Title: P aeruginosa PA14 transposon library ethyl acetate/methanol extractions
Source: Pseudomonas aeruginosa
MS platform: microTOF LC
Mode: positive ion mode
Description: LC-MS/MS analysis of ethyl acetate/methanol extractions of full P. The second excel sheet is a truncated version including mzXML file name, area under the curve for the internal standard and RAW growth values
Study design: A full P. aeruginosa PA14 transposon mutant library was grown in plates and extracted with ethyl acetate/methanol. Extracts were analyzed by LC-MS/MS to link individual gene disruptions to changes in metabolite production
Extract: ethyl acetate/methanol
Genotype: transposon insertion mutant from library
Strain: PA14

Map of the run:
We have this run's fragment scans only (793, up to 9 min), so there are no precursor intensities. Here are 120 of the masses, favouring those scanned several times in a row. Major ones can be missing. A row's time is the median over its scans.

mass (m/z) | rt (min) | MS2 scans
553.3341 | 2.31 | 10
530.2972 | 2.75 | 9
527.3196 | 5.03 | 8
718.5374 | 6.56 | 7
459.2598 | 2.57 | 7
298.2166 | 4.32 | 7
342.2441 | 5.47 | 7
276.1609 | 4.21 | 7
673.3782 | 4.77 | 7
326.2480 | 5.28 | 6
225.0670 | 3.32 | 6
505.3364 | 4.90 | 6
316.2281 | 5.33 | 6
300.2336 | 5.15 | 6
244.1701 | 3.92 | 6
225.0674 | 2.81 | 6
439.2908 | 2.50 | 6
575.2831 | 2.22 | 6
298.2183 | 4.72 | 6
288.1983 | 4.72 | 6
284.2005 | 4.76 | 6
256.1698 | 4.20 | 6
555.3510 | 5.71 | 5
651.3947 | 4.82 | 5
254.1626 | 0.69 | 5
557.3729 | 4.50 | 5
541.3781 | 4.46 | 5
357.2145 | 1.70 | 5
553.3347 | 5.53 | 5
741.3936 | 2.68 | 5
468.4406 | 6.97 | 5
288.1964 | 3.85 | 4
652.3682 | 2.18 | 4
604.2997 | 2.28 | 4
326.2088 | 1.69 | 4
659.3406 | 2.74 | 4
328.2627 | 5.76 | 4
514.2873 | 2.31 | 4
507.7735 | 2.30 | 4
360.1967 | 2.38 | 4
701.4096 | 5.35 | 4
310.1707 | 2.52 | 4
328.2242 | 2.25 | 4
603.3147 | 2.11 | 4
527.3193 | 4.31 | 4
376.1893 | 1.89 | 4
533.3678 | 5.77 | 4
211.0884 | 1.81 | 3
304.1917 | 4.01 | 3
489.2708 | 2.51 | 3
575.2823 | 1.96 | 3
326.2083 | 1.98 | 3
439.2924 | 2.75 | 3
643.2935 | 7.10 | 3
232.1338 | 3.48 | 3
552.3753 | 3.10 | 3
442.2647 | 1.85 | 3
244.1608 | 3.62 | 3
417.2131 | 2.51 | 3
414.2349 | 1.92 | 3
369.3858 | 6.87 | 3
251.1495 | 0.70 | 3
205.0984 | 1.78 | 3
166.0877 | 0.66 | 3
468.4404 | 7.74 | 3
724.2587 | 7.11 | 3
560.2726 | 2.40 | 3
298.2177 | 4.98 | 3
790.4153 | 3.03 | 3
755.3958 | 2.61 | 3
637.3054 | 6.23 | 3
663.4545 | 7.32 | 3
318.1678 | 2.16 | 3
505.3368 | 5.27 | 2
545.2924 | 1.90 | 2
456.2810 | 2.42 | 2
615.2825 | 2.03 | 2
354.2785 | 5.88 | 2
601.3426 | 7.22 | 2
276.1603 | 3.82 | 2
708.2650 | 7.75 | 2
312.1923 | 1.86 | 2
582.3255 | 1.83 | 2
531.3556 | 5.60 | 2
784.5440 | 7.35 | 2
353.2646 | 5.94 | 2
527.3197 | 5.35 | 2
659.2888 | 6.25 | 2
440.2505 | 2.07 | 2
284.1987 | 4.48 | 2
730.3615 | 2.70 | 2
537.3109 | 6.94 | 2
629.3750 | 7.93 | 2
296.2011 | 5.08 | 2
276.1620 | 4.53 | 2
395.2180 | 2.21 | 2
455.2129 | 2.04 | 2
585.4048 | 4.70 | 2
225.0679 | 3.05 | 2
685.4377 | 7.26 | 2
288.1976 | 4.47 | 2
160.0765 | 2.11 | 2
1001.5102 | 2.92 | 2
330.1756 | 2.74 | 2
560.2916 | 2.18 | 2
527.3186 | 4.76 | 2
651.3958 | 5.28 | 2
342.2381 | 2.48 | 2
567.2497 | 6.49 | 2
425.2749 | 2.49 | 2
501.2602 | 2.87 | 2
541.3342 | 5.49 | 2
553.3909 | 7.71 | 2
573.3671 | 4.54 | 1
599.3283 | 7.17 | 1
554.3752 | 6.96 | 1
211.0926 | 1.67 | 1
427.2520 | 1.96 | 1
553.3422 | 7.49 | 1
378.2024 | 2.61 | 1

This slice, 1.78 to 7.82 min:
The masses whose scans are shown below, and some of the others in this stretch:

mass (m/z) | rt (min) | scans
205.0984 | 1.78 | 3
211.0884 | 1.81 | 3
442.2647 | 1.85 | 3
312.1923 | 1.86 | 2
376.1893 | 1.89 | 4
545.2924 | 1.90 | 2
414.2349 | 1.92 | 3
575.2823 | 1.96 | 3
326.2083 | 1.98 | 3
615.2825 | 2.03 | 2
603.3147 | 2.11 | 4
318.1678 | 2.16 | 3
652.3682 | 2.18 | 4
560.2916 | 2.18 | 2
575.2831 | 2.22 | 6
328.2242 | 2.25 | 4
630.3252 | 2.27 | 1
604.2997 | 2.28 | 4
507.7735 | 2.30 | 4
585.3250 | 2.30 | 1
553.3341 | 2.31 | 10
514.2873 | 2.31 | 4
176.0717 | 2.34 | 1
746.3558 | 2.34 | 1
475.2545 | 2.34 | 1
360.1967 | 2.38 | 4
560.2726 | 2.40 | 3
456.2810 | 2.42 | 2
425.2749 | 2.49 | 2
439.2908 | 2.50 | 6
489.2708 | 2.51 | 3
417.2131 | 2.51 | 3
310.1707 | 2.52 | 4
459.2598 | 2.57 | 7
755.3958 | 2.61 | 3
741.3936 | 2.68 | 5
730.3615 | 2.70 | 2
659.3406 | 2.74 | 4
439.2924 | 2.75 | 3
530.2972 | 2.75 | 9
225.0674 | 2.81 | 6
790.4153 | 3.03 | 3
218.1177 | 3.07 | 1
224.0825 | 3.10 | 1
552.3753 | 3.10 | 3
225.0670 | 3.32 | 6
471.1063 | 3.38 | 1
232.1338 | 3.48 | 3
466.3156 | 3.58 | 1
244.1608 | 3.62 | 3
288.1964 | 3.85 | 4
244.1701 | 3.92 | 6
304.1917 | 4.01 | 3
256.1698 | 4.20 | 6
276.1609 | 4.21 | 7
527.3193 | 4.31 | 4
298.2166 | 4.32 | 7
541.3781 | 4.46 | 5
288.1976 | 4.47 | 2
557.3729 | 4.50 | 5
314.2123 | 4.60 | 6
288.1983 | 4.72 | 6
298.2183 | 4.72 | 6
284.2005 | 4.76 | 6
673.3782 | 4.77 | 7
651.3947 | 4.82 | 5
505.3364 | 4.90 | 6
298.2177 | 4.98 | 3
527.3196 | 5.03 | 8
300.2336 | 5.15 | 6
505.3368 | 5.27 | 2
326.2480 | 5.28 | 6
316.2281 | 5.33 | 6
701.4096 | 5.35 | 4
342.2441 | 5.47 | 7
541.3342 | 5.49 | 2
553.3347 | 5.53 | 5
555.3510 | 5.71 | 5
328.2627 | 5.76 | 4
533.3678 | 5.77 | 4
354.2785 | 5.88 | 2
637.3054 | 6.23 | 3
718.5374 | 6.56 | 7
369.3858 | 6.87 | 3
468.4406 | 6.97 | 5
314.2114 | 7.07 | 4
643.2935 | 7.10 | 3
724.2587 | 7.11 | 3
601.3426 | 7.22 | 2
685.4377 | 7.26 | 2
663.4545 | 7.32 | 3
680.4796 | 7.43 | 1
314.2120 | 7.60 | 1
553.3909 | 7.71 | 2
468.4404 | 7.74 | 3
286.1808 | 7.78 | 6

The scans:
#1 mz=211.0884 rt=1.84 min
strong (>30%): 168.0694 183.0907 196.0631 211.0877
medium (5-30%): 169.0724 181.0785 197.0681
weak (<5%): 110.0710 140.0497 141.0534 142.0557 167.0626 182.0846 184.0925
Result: Best structure, with high confidence: Pyocyanin, C[n+]1c2ccccc2nc2c([O-])cccc21 (C13H10N2O, [M+H]+). Likely class: Diazanaphthalenes.
Peak assignments:
183.0907: C12H11N2+ loss of CO
211.0877: precursor
Possible structures for C13H10N2O [M+H]+ (probability):
Pyocyanin, C[n+]1c2ccccc2nc2c([O-])cccc21 (0.90)
other (0.10)

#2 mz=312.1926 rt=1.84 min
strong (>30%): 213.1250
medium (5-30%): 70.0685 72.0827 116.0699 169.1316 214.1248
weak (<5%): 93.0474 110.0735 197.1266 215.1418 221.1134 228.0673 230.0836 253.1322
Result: Val-pro-pro, CC(C)C(N)C(=O)N1CCCC1C(=O)N1CCCC1C(=O)O or a close isomer (C15H25N3O4, [M+H]+). Likely class: Polypeptides.
Peak assignments:
116.0699: C5H10NO2+ loss of C10H16N2O2
169.1316: C9H17N2O+ loss of C6H9NO3
197.1266: C10H17N2O2+ loss of C5H9NO2
213.1250: C10H17N2O3+ loss of C5H9NO
214.1248: C14H16NO+

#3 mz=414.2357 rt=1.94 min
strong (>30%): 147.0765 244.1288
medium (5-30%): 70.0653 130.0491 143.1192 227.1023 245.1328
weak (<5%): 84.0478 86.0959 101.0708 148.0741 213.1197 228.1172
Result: Ion C18H32N5O6+, likely [M+H]+ of C18H31N5O6; structure open.
Peak assignments:
70.0653: C4H8N+
130.0491: C5H8NO3+
143.1192: C7H15N2O+
147.0765: C5H11N2O3+
227.1023: C10H15N2O4+ loss of C8H17N3O2
244.1288: C10H18N3O4+ loss of C8H14N2O2
Possible structures for C18H31N5O6 [M+H]+ (probability):
CCC(C)C(NC(=O)CN)C(=O)N1CCCC1C(=O)NC(CCC(N)=O)C(=O)O (in silico) (0.11)
CC(C)CC(NC(=O)CN)C(=O)N1CCCC1C(=O)NC(CCC(N)=O)C(=O)O (in silico) (0.05)
other (0.84)

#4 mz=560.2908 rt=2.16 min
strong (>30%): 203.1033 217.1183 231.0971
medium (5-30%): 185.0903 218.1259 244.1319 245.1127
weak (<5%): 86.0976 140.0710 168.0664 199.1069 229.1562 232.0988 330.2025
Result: Ion C24H42N5O10+, likely [M+H]+ of C24H41N5O10; structure open.
Peak assignments:
86.0976: C5H12N+
140.0710: C7H10NO2+
168.0664: C8H10NO3+
199.1069: C9H15N2O3+
203.1033: C8H15N2O4+
217.1183: C9H17N2O4+
218.1259: C7H16N5O3+
231.0971: C9H15N2O5+
245.1127: C10H17N2O5+
Possible structures for C24H41N5O10 [M+H]+ (probability):
CCC(C)C(NC(=O)C(CCC(=O)O)NC(=O)C(N)C(C)O)C(=O)N1CCCC1C(=O)NC(C(=O)O)C(C)O (in silico) (0.12)
CC(C)CC(NC(=O)C(CCC(=O)O)NC(=O)C(N)C(C)O)C(=O)N1CCCC1C(=O)NC(C(=O)O)C(C)O (in silico) (0.07)
other (0.81)

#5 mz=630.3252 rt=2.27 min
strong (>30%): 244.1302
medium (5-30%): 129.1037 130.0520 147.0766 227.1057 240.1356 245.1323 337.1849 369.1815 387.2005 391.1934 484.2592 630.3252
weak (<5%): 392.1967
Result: Ion C30H44N7O8+, likely [M+H]+ of C30H43N7O8; structure open.
Peak assignments:
129.1037: C6H13N2O+
147.0766: C5H11N2O3+
369.1815: C21H25N2O4+
484.2592: C25H34N5O5+ loss of C5H10N2O3
630.3252: precursor
Possible structures for C30H43N7O8 [M+H]+ (probability):
NCCCCC(NC(=O)C1CCC(=O)N1)C(=O)NC(Cc1ccccc1)C(=O)N1CCCC1C(=O)NC(CCC(N)=O)C(=O)O (in silico) (0.23)
other (0.77)

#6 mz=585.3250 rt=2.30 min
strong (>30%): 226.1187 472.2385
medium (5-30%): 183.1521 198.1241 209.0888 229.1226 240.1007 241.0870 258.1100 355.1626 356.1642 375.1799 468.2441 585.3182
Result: Ion C26H45N6O9+, likely [M+H]+ of C26H44N6O9; structure open.
Peak assignments:
198.1241: C9H16N3O2+
209.0888: C5H13N4O5+
226.1187: C10H16N3O3+
229.1226: C15H17O2+
355.1626: C15H23N4O6+
356.1642: C12H26N3O9+
468.2441: C21H34N5O7+ loss of C5H11NO2
585.3182: precursor
Possible structures for C26H44N6O9 [M+H]+ (probability):
CC(C)CC(N)C(=O)N1CCCC1C(=O)NC(CCC(N)=O)C(=O)NC(CCC(=O)O)C(=O)NC(C(=O)O)C(C)C (in silico) (0.11)
CCC(C)C(N)C(=O)N1CCCC1C(=O)NC(CCC(N)=O)C(=O)NC(CCC(=O)O)C(=O)NC(C(=O)O)C(C)C (in silico) (0.06)
other (0.83)

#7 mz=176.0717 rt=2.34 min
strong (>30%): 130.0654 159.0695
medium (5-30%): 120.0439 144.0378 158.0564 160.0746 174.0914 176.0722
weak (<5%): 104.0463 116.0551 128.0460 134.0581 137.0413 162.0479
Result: Ion C10H10NO2+, likely [M+H]+ of C10H9NO2; structure open.
Peak assignments:
120.0439: C7H6NO+ loss of C3H4O
130.0654: C9H8N+ loss of CH2O2
134.0581: C8H8NO+ loss of C2H2O
176.0722: precursor
Possible structures for C10H9NO2 [M+H]+ (probability):
Cc1cc(O)c2ccccc2[n+]1[O-] (in silico) (0.18)
other (0.82)

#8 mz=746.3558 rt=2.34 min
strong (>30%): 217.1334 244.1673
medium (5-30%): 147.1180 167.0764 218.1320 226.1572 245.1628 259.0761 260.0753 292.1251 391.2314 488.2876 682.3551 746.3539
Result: Ion C35H52N7O9S+, likely [M+H]+ of C35H51N7O9S; structure open. Likely class: Polypeptides.
Peak assignments:
147.1180: C11H15+
217.1334: C13H17N2O+
218.1320: C9H20N3OS+
746.3539: precursor
Possible structures for C35H51N7O9S [M+H]+ (probability):
CS(=O)CCC(NC(=O)C1CCC(=O)N1)C(=O)N1CCCC1C(=O)NC(Cc1ccccc1)C(=O)N1CCCC1C(=O)NC(CCCCN)C(=O)O (in silico) (0.20)
other (0.80)

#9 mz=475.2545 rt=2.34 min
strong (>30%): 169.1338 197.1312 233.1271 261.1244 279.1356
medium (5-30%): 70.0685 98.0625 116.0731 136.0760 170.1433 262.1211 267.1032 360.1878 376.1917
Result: Ion C24H35N4O6+, likely [M+H]+ of C24H34N4O6; structure open. Likely class: Polypeptides.
Peak assignments:
136.0760: C8H10NO+
169.1338: C9H17N2O+
197.1312: C15H17+
262.1211: C13H16N3O3+
267.1032: C17H15O3+
360.1878: C19H26N3O4+ loss of C5H9NO2
Possible structures for C24H34N4O6 [M+H]+ (probability):
CC(C)C(N)C(=O)N1CCCC1C(=O)NC(Cc1ccc(O)cc1)C(=O)N1CCCC1C(=O)O (in silico) (0.19)
other (0.81)

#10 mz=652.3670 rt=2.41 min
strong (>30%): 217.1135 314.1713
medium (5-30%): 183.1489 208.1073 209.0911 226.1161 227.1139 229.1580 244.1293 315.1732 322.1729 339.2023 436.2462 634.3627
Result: Ion C30H50N7O9+, likely [M+H]+ of C30H49N7O9; structure open. Likely class: Polypeptides.
Peak assignments:
183.1489: C10H19N2O+
208.1073: C10H14N3O2+
209.0911: C10H13N2O3+
229.1580: C16H21O+
634.3627: C30H48N7O8+ loss of H2O
Possible structures for C30H49N7O9 [M+H]+ (probability):
CC(C)CC(NC(=O)C1CCCN1C(=O)C(N)CCC(N)=O)C(=O)N1CCCC1C(=O)N1CCCC1C(=O)NC(C(=O)O)C(C)O (in silico) (0.08)
CCC(C)C(NC(=O)C1CCCN1C(=O)C(N)CCC(N)=O)C(=O)N1CCCC1C(=O)N1CCCC1C(=O)NC(C(=O)O)C(C)O (in silico) (0.04)
other (0.88)

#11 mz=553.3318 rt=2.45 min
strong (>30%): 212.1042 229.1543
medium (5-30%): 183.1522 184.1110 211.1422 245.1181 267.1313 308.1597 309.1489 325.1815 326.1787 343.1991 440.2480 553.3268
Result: Ion C26H45N6O7+, likely [M+H]+ of C26H44N6O7; structure open.
Peak assignments:
184.1110: C13H14N+
229.1543: C11H21N2O3+
309.1489: C9H21N6O6+
325.1815: C10H25N6O6+
440.2480: C20H34N5O6+ loss of C6H11NO

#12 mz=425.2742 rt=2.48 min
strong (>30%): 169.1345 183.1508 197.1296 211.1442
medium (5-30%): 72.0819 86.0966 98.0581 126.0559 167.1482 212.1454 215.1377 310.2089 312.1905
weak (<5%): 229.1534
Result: Ion C21H37N4O5+, likely [M+H]+ of C21H36N4O5; structure open.
Peak assignments:
72.0819: C4H10N+
86.0966: C5H12N+
126.0559: C6H8NO2+
169.1345: C9H17N2O+
183.1508: C10H19N2O+
197.1296: C10H17N2O2+
211.1442: C11H19N2O2+
215.1377: C10H19N2O3+
229.1534: C11H21N2O3+ loss of C10H16N2O2
310.2089: C16H28N3O3+ loss of C5H9NO2
312.1905: C15H26N3O4+ loss of C6H11NO
Possible structures for C21H36N4O5 [M+H]+ (probability):
CC(C)CC(N)C(=O)N1CCCC1C(=O)NC(C(=O)N1CCCC1C(=O)O)C(C)C (in silico) (0.14)
CCC(C)C(N)C(=O)N1CCCC1C(=O)NC(C(=O)N1CCCC1C(=O)O)C(C)C (in silico) (0.04)
other (0.82)

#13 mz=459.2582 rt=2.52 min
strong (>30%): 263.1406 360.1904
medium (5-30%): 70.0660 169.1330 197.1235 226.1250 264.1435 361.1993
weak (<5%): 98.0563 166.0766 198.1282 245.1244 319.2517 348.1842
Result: Ion C24H35N4O5+, likely [M+H]+ of C24H34N4O5; structure open.
Peak assignments:
70.0660: C4H8N+
169.1330: C9H17N2O+
197.1235: C5H17N4O4+
226.1250: C15H16NO+
319.2517: C18H31N4O+ loss of C6H4O4
360.1904: C19H26N3O4+ loss of C5H9NO
Possible structures for C24H34N4O5 [M+H]+ (probability):
CC(C)C(N)C(=O)N1CCCC1C(=O)N1CCCC1C(=O)NC(Cc1ccccc1)C(=O)O (in silico) (0.23)
other (0.77)

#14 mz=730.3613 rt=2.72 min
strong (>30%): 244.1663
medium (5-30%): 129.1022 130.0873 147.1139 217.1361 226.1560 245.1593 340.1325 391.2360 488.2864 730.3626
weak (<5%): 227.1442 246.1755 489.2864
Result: Ion C35H52N7O8S+, likely [M+H]+ of C35H51N7O8S; structure open.
Peak assignments:
129.1022: C6H13N2O+
130.0873: C6H12NO2+
147.1139: C6H15N2O2+
217.1361: C10H21N2OS+
226.1560: C11H20N3O2+
244.1663: C11H22N3O3+
730.3626: precursor
Possible structures for C35H51N7O8S [M+H]+ (probability):
CSCCC(NC(=O)C1CCC(=O)N1)C(=O)N1CCCC1C(=O)NC(Cc1ccccc1)C(=O)N1CCCC1C(=O)NC(CCCCN)C(=O)O (in silico) (0.23)
other (0.77)

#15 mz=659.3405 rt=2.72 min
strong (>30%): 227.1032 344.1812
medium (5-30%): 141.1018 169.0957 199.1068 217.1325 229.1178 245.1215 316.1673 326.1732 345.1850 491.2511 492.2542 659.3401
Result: Ion C32H47N6O9+, likely [M+H]+ of C32H46N6O9; structure open. Likely class: Carboxylic acids and derivatives.
Peak assignments:
141.1018: C7H13N2O+
199.1068: C9H15N2O3+
217.1325: C13H17N2O+
659.3401: precursor
Possible structures for C32H46N6O9 [M+H]+ (probability):
CC(N)C(=O)N1CCCC1C(=O)NC(Cc1ccccc1)C(=O)N1CCCC1C(=O)NC(CCC(=O)O)C(=O)NC(C(=O)O)C(C)C (in silico) (0.22)
other (0.78)

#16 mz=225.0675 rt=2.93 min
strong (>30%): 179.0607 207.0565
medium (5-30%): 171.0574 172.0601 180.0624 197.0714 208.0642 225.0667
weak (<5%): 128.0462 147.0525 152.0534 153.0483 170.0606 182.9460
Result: Best structure, with high confidence: phenazine-1-carboxylic acid, O=C(O)c1cccc2nc3ccccc3nc12 (C13H8N2O2, [M+H]+). Likely class: Diazanaphthalenes.
Peak assignments:
179.0607: C12H7N2+ loss of CH2O2
197.0714: C12H9N2O+ loss of CO
207.0565: C13H7N2O+ loss of H2O
225.0667: precursor
Possible structures for C13H8N2O2 [M+H]+ (probability):
phenazine-1-carboxylic acid, O=C(O)c1cccc2nc3ccccc3nc12 (0.94)
other (0.06)

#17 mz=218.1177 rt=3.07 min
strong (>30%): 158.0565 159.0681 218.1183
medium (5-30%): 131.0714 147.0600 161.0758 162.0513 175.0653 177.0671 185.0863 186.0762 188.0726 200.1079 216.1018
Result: Ion formula C13H16NO2+; adduct and structure open.
Peak assignments:
188.0726: C11H10NO2+ loss of C2H6
200.1079: C13H14NO+ loss of H2O
218.1183: precursor
Possible structures for C13H15NO2 [M+H]+ (probability):
2-butyl-1-hydroxyquinolin-4-one, CCCCc1cc(=O)c2ccccc2n1O (0.14)
CC(C)Cc1cc(=O)c2ccccc2n1O (in silico) (0.04)
other (0.82)

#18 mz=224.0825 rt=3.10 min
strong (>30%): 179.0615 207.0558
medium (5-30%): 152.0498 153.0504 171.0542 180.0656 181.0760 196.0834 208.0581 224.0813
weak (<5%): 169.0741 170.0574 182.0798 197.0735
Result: Best structure, with high confidence: phenazine-1-carboxamide, NC(=O)c1cccc2nc3ccccc3nc12 (C13H9N3O, [M+H]+). Likely class: Diazanaphthalenes.
Peak assignments:
152.0498: C11H6N+ loss of C2H4N2O
171.0542: C10H7N2O+ loss of C3H3N
179.0615: C12H7N2+ loss of CH3NO
181.0760: C12H9N2+ loss of HNCO
207.0558: C13H7N2O+ loss of NH3
224.0813: precursor
Possible structures for C13H9N3O [M+H]+ (probability):
phenazine-1-carboxamide, NC(=O)c1cccc2nc3ccccc3nc12 (0.94)
other (0.06)

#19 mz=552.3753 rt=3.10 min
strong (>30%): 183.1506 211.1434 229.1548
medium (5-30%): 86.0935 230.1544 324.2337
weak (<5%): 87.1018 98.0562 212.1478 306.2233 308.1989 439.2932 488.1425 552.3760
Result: Ion C28H50N5O6+, likely [M+H]+ of C28H49N5O6; structure open.
Peak assignments:
183.1506: C10H19N2O+
211.1434: C11H19N2O2+
229.1548: C11H21N2O3+
230.1544: C15H20NO+
308.1989: C16H26N3O3+
552.3760: precursor
Possible structures for C28H49N5O6 [M+H]+ (probability):
CC(C)CC(N)C(=O)N1CCCC1C(=O)NC(CC(C)C)C(=O)N1CCCC1C(=O)NC(CC(C)C)C(=O)O (0.33)
CCC(C)C(N)C(=O)N1CCCC1C(=O)NC(C(=O)N1CCCC1C(=O)NC(C(=O)O)C(C)CC)C(C)CC (in silico) (0.10)
other (0.57)

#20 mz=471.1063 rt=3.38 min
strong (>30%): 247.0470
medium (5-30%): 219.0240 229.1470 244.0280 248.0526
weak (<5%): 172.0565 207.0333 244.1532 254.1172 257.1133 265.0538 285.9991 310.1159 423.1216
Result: Ion formula C26H16N4NaO4+; adduct and structure open.

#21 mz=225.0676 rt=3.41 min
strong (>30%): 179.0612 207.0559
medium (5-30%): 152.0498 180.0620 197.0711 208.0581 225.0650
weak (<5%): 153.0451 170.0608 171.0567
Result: Best structure, with high confidence: phenazine-1-carboxylic acid, O=C(O)c1cccc2nc3ccccc3nc12 (C13H8N2O2, [M+H]+). Likely class: Diazanaphthalenes.
Peak assignments:
152.0498: C11H6N+ loss of C2H3NO2
179.0612: C12H7N2+ loss of CH2O2
197.0711: C12H9N2O+ loss of CO
207.0559: C13H7N2O+ loss of H2O
225.0650: precursor
Possible structures for C13H8N2O2 [M+H]+ (probability):
phenazine-1-carboxylic acid, O=C(O)c1cccc2nc3ccccc3nc12 (1.00)
other (0.00)

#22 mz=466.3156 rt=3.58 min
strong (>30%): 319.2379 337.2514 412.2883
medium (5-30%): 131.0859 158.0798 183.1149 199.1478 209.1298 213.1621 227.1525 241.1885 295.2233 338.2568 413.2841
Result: Ion formula C26H44NO6+; adduct and structure open.
Peak assignments:
131.0859: C10H11+
158.0798: C7H12NO3+
183.1149: C14H15+
199.1478: C15H19+
213.1621: C16H21+
295.2233: C18H31O3+ loss of C8H13NO3
337.2514: C24H33O+
412.2883: C26H38NO3+ loss of 3 H2O

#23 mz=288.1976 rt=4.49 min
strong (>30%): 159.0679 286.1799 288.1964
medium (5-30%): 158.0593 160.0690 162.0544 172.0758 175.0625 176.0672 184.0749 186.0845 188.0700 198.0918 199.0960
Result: Ion formula C18H26NO2+; adduct and structure open. Likely class: Quinolines and derivatives.
Peak assignments:
158.0593: C10H8NO+ loss of C8H18O
162.0544: C9H8NO2+ loss of C9H18
172.0758: C11H10NO+ loss of C7H16O
188.0700: C11H10NO2+ loss of C7H16
288.1964: precursor

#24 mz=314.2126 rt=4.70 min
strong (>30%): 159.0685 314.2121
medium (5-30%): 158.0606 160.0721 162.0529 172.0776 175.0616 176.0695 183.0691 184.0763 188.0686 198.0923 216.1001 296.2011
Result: Ion C20H28NO2+, likely [M+H]+ of C20H27NO2; structure open. Likely class: Quinolines and derivatives.
Peak assignments:
158.0606: C10H8NO+ loss of C10H20O
172.0776: C11H10NO+ loss of C9H18O
176.0695: C10H10NO2+ loss of C10H18
184.0763: C12H10NO+ loss of C8H18O
188.0686: C11H10NO2+ loss of C9H18
198.0923: C13H12NO+ loss of C7H16O
216.1001: C13H14NO2+ loss of C7H14
296.2011: C20H26NO+ loss of H2O

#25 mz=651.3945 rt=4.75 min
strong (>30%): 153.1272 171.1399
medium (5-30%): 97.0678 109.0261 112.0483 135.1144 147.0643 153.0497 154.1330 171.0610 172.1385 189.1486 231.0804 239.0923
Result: Ion C32H59O13+, likely [M+H]+ of C32H58O13; structure open. Likely class: Fatty Acyls.
Peak assignments:
147.0643: C6H11O4+
153.1272: C10H17O+
171.1399: C10H19O2+
189.1486: C10H21O3+
231.0804: C17H11O+
239.0923: C12H15O5+
Possible structures for C32H58O13 [M+H]+ (probability):
Rha-Rha-C10-C10, CCCCCCCC(CC(=O)O)OC(=O)CC(CCCCCCC)OC1OC(C)C(O)C(O)C1OC1OC(C)C(O)C(O)C1O (0.49)
CCCCCCCC(CC(=O)O)OC(=O)CC(CCCCCCC)OC1OC(C)C(O)C(OC2OC(C)C(O)C(O)C2O)C1O (0.10)
other (0.41)

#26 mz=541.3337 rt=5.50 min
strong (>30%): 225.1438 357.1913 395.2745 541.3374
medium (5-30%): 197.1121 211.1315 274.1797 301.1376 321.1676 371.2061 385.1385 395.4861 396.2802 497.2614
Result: Ion C27H50NaO9+, likely [M+Na]+ of C27H50O9; structure open.
Peak assignments:
225.1438: C11H22NaO3+
321.1676: C16H26NaO5+
395.2745: C21H40NaO5+ loss of C6H10O4
541.3374: precursor
Possible structures for C27H50O9 [M+Na]+ (probability):
CCCCCCCCC(CC(=O)OC(CCCCCCC)CC(=O)O)OC1OC(C)C(O)C(O)C1O (0.07)
CCCCCCCCC(CC(=O)O)OC(=O)CC(CCCCCCC)OC1OC(C)C(O)C(O)C1O (in silico) (0.06)
other (0.87)

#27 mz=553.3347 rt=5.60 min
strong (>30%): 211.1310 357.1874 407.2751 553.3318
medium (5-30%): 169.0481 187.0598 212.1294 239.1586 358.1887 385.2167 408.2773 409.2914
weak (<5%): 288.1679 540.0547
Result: Ion C28H50NaO9+, likely [M+Na]+ of C28H50O9; structure open. Likely class: Fatty Acyls.
Peak assignments:
385.2167: C18H34NaO7+ loss of C10H16O2
407.2751: C22H40NaO5+ loss of C6H10O4
553.3318: precursor
Possible structures for C28H50O9 [M+Na]+ (probability):
CCCCCCC=CCC(CC(=O)OC(CCCCCCC)CC(=O)O)OC1OC(C)C(O)C(O)C1O (0.12)
CCCCCCCC=CC(CC(=O)O)OC(=O)CC(CCCCCCC)OC1OC(C)C(O)C(O)C1O (in silico) (0.11)
other (0.77)

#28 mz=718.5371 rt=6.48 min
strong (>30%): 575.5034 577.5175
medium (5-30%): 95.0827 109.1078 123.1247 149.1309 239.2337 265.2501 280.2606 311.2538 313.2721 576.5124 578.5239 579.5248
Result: Ion C39H77NO8P+, likely [M+H]+ of C39H76NO8P; structure open.
Peak assignments:
149.1309: C11H17+
265.2501: C18H33O+
280.2606: C18H34NO+
313.2721: C19H37O3+
575.5034: C37H67O4+
576.5124: C33H71NO4P+ loss of C6H6O4
577.5175: C37H69O4+ loss of C2H8NO4P
578.5239: C33H73NO4P+ loss of C6H4O4

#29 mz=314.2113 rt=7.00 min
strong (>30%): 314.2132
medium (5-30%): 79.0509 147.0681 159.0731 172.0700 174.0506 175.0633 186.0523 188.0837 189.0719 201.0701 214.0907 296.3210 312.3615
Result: Ion formula probably C20H28NO2+. This scan alone may not settle the call.

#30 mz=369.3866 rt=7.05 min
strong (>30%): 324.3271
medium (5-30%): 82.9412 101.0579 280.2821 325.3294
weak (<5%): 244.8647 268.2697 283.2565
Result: [M+H]+ of C23H48N2O; a weak lead is Stearamidopropyl dimethylamine, CCCCCCCCCCCCCCCCCC(=O)NCCCN(C)C or something close to it. This scan alone may not settle the call.
Peak assignments:
324.3271: C21H42NO+ loss of C2H7N

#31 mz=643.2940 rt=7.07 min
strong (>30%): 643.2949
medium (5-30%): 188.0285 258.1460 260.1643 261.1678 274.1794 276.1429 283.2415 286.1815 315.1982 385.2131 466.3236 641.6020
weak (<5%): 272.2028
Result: Ion formula probably C33H50NaO7P2+. Another ion of the same compound would help confirm this.

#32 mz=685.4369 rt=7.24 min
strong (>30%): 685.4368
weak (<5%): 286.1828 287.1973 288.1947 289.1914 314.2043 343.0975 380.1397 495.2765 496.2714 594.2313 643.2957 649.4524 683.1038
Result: Ion formula probably C42H63NaO4P+. Another ion of the same compound would help confirm this.

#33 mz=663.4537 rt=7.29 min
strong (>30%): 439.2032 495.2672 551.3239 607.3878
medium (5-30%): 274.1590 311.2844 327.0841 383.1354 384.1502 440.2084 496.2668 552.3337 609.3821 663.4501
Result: [M+H]+ of C42H63O4P, probably Tris(2,4-di-tert-butylphenyl)phosphate, CC(C)(C)c1ccc(OP(=O)(Oc2ccc(C(C)(C)C)cc2C(C)(C)C)Oc2ccc(C(C)(C)C)cc2C(C)(C)C)c(C(C)(C)C)c1. Likely class: Organic phosphoric acids and derivatives.
Peak assignments:
439.2032: C26H32O4P+
495.2672: C30H40O4P+ loss of C12H24
551.3239: C34H48O4P+ loss of C8H16
607.3878: C38H56O4P+ loss of C4H8
663.4501: precursor
Possible structures for C42H63O4P [M+H]+ (probability):
Tris(2,4-di-tert-butylphenyl)phosphate, CC(C)(C)c1ccc(OP(=O)(Oc2ccc(C(C)(C)C)cc2C(C)(C)C)Oc2ccc(C(C)(C)C)cc2C(C)(C)C)c(C(C)(C)C)c1 (0.86)
other (0.14)

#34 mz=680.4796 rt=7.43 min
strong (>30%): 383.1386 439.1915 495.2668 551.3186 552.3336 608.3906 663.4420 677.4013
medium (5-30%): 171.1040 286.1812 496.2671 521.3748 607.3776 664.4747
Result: Ion formula probably C42H67NO4P+. This scan alone may not settle the call.

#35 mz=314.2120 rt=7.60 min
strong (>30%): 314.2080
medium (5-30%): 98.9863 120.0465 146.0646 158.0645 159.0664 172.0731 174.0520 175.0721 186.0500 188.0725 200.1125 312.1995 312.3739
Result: Ion formula probably C20H28NO2+. This scan alone may not settle the call.

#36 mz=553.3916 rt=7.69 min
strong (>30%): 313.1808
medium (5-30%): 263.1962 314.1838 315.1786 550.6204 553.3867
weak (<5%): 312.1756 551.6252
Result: Ion C30H58NaO5S+, likely [M+Na]+ of C30H58O5S; structure open.
Peak assignments:
263.1962: C15H28NaO2+
553.3867: precursor
Possible structures for C30H58O5S [M+Na]+ (probability):
Didodecyl 3,3'-sulphinylbispropionate, CCCCCCCCCCCCOC(=O)CC[S+]([O-])CCC(=O)OCCCCCCCCCCCC (0.37)
other (0.63)

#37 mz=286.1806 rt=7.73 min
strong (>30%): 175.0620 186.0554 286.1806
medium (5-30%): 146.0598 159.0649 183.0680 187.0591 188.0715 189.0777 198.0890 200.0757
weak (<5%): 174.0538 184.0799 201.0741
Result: Probably not a sample metabolite as such: calcium adduct ion, CaC15H29NNa+.

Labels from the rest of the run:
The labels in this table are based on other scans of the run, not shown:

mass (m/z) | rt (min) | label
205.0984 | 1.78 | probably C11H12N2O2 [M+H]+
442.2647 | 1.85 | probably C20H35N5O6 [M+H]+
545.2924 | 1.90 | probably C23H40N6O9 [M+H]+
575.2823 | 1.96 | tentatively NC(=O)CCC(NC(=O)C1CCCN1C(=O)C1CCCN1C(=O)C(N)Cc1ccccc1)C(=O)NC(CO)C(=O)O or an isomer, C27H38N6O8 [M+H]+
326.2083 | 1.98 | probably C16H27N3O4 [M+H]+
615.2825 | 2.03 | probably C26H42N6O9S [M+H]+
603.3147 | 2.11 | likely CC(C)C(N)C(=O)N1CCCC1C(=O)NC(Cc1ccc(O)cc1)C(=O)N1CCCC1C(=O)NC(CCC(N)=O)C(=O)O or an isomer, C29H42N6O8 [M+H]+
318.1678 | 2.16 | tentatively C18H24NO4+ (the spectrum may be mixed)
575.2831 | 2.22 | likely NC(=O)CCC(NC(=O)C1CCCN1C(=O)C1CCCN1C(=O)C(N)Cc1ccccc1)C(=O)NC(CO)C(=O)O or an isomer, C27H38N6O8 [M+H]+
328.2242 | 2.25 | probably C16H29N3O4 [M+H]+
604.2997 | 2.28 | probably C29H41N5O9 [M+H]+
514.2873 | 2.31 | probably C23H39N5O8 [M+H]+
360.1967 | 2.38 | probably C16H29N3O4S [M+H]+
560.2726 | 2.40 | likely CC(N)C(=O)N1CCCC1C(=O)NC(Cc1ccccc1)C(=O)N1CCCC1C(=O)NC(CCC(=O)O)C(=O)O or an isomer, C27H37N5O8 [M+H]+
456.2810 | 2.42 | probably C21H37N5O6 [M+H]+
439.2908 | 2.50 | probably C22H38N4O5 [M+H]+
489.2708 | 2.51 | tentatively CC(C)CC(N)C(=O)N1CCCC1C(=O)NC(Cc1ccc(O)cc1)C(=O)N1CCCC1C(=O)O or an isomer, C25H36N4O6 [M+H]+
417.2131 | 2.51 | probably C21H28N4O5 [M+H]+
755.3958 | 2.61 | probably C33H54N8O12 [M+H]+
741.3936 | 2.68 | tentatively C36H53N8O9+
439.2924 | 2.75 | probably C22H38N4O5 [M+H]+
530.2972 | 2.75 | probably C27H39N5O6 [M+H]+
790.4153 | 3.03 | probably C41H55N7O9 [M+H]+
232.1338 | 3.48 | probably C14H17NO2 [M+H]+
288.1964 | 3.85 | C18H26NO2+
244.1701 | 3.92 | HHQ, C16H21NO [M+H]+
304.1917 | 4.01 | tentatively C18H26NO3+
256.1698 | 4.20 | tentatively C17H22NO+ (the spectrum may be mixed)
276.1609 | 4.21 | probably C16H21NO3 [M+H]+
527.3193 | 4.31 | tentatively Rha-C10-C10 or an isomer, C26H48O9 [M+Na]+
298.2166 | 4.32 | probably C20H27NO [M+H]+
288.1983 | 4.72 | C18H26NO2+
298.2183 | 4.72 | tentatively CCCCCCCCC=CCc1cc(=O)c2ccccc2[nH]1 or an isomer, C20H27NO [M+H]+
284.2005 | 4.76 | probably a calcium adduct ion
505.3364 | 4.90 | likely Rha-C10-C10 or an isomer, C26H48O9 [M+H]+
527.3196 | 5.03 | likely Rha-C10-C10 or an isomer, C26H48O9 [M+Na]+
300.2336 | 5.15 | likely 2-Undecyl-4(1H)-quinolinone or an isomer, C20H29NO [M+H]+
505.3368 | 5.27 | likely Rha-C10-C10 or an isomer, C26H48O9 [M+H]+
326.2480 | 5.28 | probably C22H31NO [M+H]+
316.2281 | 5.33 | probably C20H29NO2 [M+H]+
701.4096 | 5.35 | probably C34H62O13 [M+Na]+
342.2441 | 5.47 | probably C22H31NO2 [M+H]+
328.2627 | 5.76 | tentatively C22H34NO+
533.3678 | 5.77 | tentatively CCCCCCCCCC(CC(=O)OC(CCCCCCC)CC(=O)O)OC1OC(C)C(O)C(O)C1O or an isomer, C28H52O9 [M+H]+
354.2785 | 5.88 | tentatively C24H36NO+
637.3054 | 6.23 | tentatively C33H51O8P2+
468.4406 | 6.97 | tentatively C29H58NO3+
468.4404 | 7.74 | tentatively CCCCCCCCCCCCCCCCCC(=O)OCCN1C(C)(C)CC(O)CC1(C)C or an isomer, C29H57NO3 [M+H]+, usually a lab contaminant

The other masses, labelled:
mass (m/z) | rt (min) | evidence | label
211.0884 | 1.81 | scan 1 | Pyocyanin, C13H10N2O [M+H]+
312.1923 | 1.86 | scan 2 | Val-pro-pro or an isomer, C15H25N3O4 [M+H]+
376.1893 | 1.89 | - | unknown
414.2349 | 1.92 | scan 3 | probably C18H31N5O6 [M+H]+
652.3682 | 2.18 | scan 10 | probably C30H49N7O9 [M+H]+
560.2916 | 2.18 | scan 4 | probably C24H41N5O10 [M+H]+
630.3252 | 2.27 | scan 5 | probably C30H43N7O8 [M+H]+
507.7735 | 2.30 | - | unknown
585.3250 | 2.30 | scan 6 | probably C26H44N6O9 [M+H]+
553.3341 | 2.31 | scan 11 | probably C26H44N6O7 [M+H]+
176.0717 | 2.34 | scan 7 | probably C10H9NO2 [M+H]+
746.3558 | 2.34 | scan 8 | probably C35H51N7O9S [M+H]+
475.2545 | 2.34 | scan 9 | probably C24H34N4O6 [M+H]+
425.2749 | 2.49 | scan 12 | probably C21H36N4O5 [M+H]+
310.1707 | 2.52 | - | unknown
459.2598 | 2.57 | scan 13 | probably C24H34N4O5 [M+H]+
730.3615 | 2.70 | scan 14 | probably C35H51N7O8S [M+H]+
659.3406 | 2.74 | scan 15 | probably C32H46N6O9 [M+H]+
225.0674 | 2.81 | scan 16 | phenazine-1-carboxylic acid, C13H8N2O2 [M+H]+
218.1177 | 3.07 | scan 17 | C13H16NO2+
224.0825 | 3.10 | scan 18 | phenazine-1-carboxamide, C13H9N3O [M+H]+
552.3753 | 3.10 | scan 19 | probably C28H49N5O6 [M+H]+
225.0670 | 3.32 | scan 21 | phenazine-1-carboxylic acid, C13H8N2O2 [M+H]+
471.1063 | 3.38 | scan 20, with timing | probably [2M+Na]+ of the molecule that gives 225.0670 (phenazine-1-carboxylic acid)
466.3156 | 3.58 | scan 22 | C26H44NO6+
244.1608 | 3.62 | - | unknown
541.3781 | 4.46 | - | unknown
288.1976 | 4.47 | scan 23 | C18H26NO2+
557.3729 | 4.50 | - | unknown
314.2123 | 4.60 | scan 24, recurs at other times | probably C20H27NO2 [M+H]+ (perhaps background, or a peak's tail)
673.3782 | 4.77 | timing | probably [M+Na]+ of the molecule that gives 651.3947 (C32H58O13)
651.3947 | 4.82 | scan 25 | probably C32H58O13 [M+H]+
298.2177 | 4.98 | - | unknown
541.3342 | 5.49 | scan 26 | probably C27H50O9 [M+Na]+
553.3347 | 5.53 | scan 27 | probably C28H50O9 [M+Na]+
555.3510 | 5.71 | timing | probably [M+Na]+ of the molecule that gives 533.3678 (C28H52O9)
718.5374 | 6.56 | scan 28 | probably C39H76NO8P [M+H]+
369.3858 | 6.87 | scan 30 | tentatively Stearamidopropyl dimethylamine or an isomer, C23H48N2O [M+H]+, usually a lab contaminant
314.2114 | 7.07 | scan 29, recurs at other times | tentatively C20H28NO2+ (perhaps background, or a peak's tail)
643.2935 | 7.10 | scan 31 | tentatively C33H50NaO7P2+
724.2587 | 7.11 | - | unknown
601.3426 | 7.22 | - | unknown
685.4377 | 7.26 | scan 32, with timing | probably [M+Na]+ of the molecule that gives 663.4545 (likely Tris(2,4-di-tert-butylphenyl)phosphate), usually a lab contaminant
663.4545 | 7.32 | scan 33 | likely Tris(2,4-di-tert-butylphenyl)phosphate, C42H63O4P [M+H]+, usually a lab contaminant
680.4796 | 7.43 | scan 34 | tentatively C42H67NO4P+
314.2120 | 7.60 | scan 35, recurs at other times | tentatively C20H28NO2+ (perhaps background, or a peak's tail)
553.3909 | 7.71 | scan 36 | probably C30H58O5S [M+Na]+
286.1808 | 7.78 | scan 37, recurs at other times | probably a calcium adduct ion (perhaps background, or a peak's tail)

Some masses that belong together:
- At 3.32 min, 2 masses probably come from one molecule, phenazine-1-carboxylic acid (C13H8N2O2): 225.0670 [M+H]+ and 471.1063 [2M+Na]+.
- At 4.82 min, 2 masses probably come from one molecule, C32H58O13: 651.3947 [M+H]+ and 673.3782 [M+Na]+.
- At 5.77 min, 2 masses probably come from one molecule, tentatively CCCCCCCCCC(CC(=O)OC(CCCCCCC)CC(=O)O)OC1OC(C)C(O)C(O)C1O or an isomer (C28H52O9): 533.3678 [M+H]+ and 555.3510 [M+Na]+.
- At 7.32 min, 2 masses probably come from one molecule, likely Tris(2,4-di-tert-butylphenyl)phosphate (C42H63O4P), usually a lab contaminant: 663.4545 [M+H]+ and 685.4377 [M+Na]+.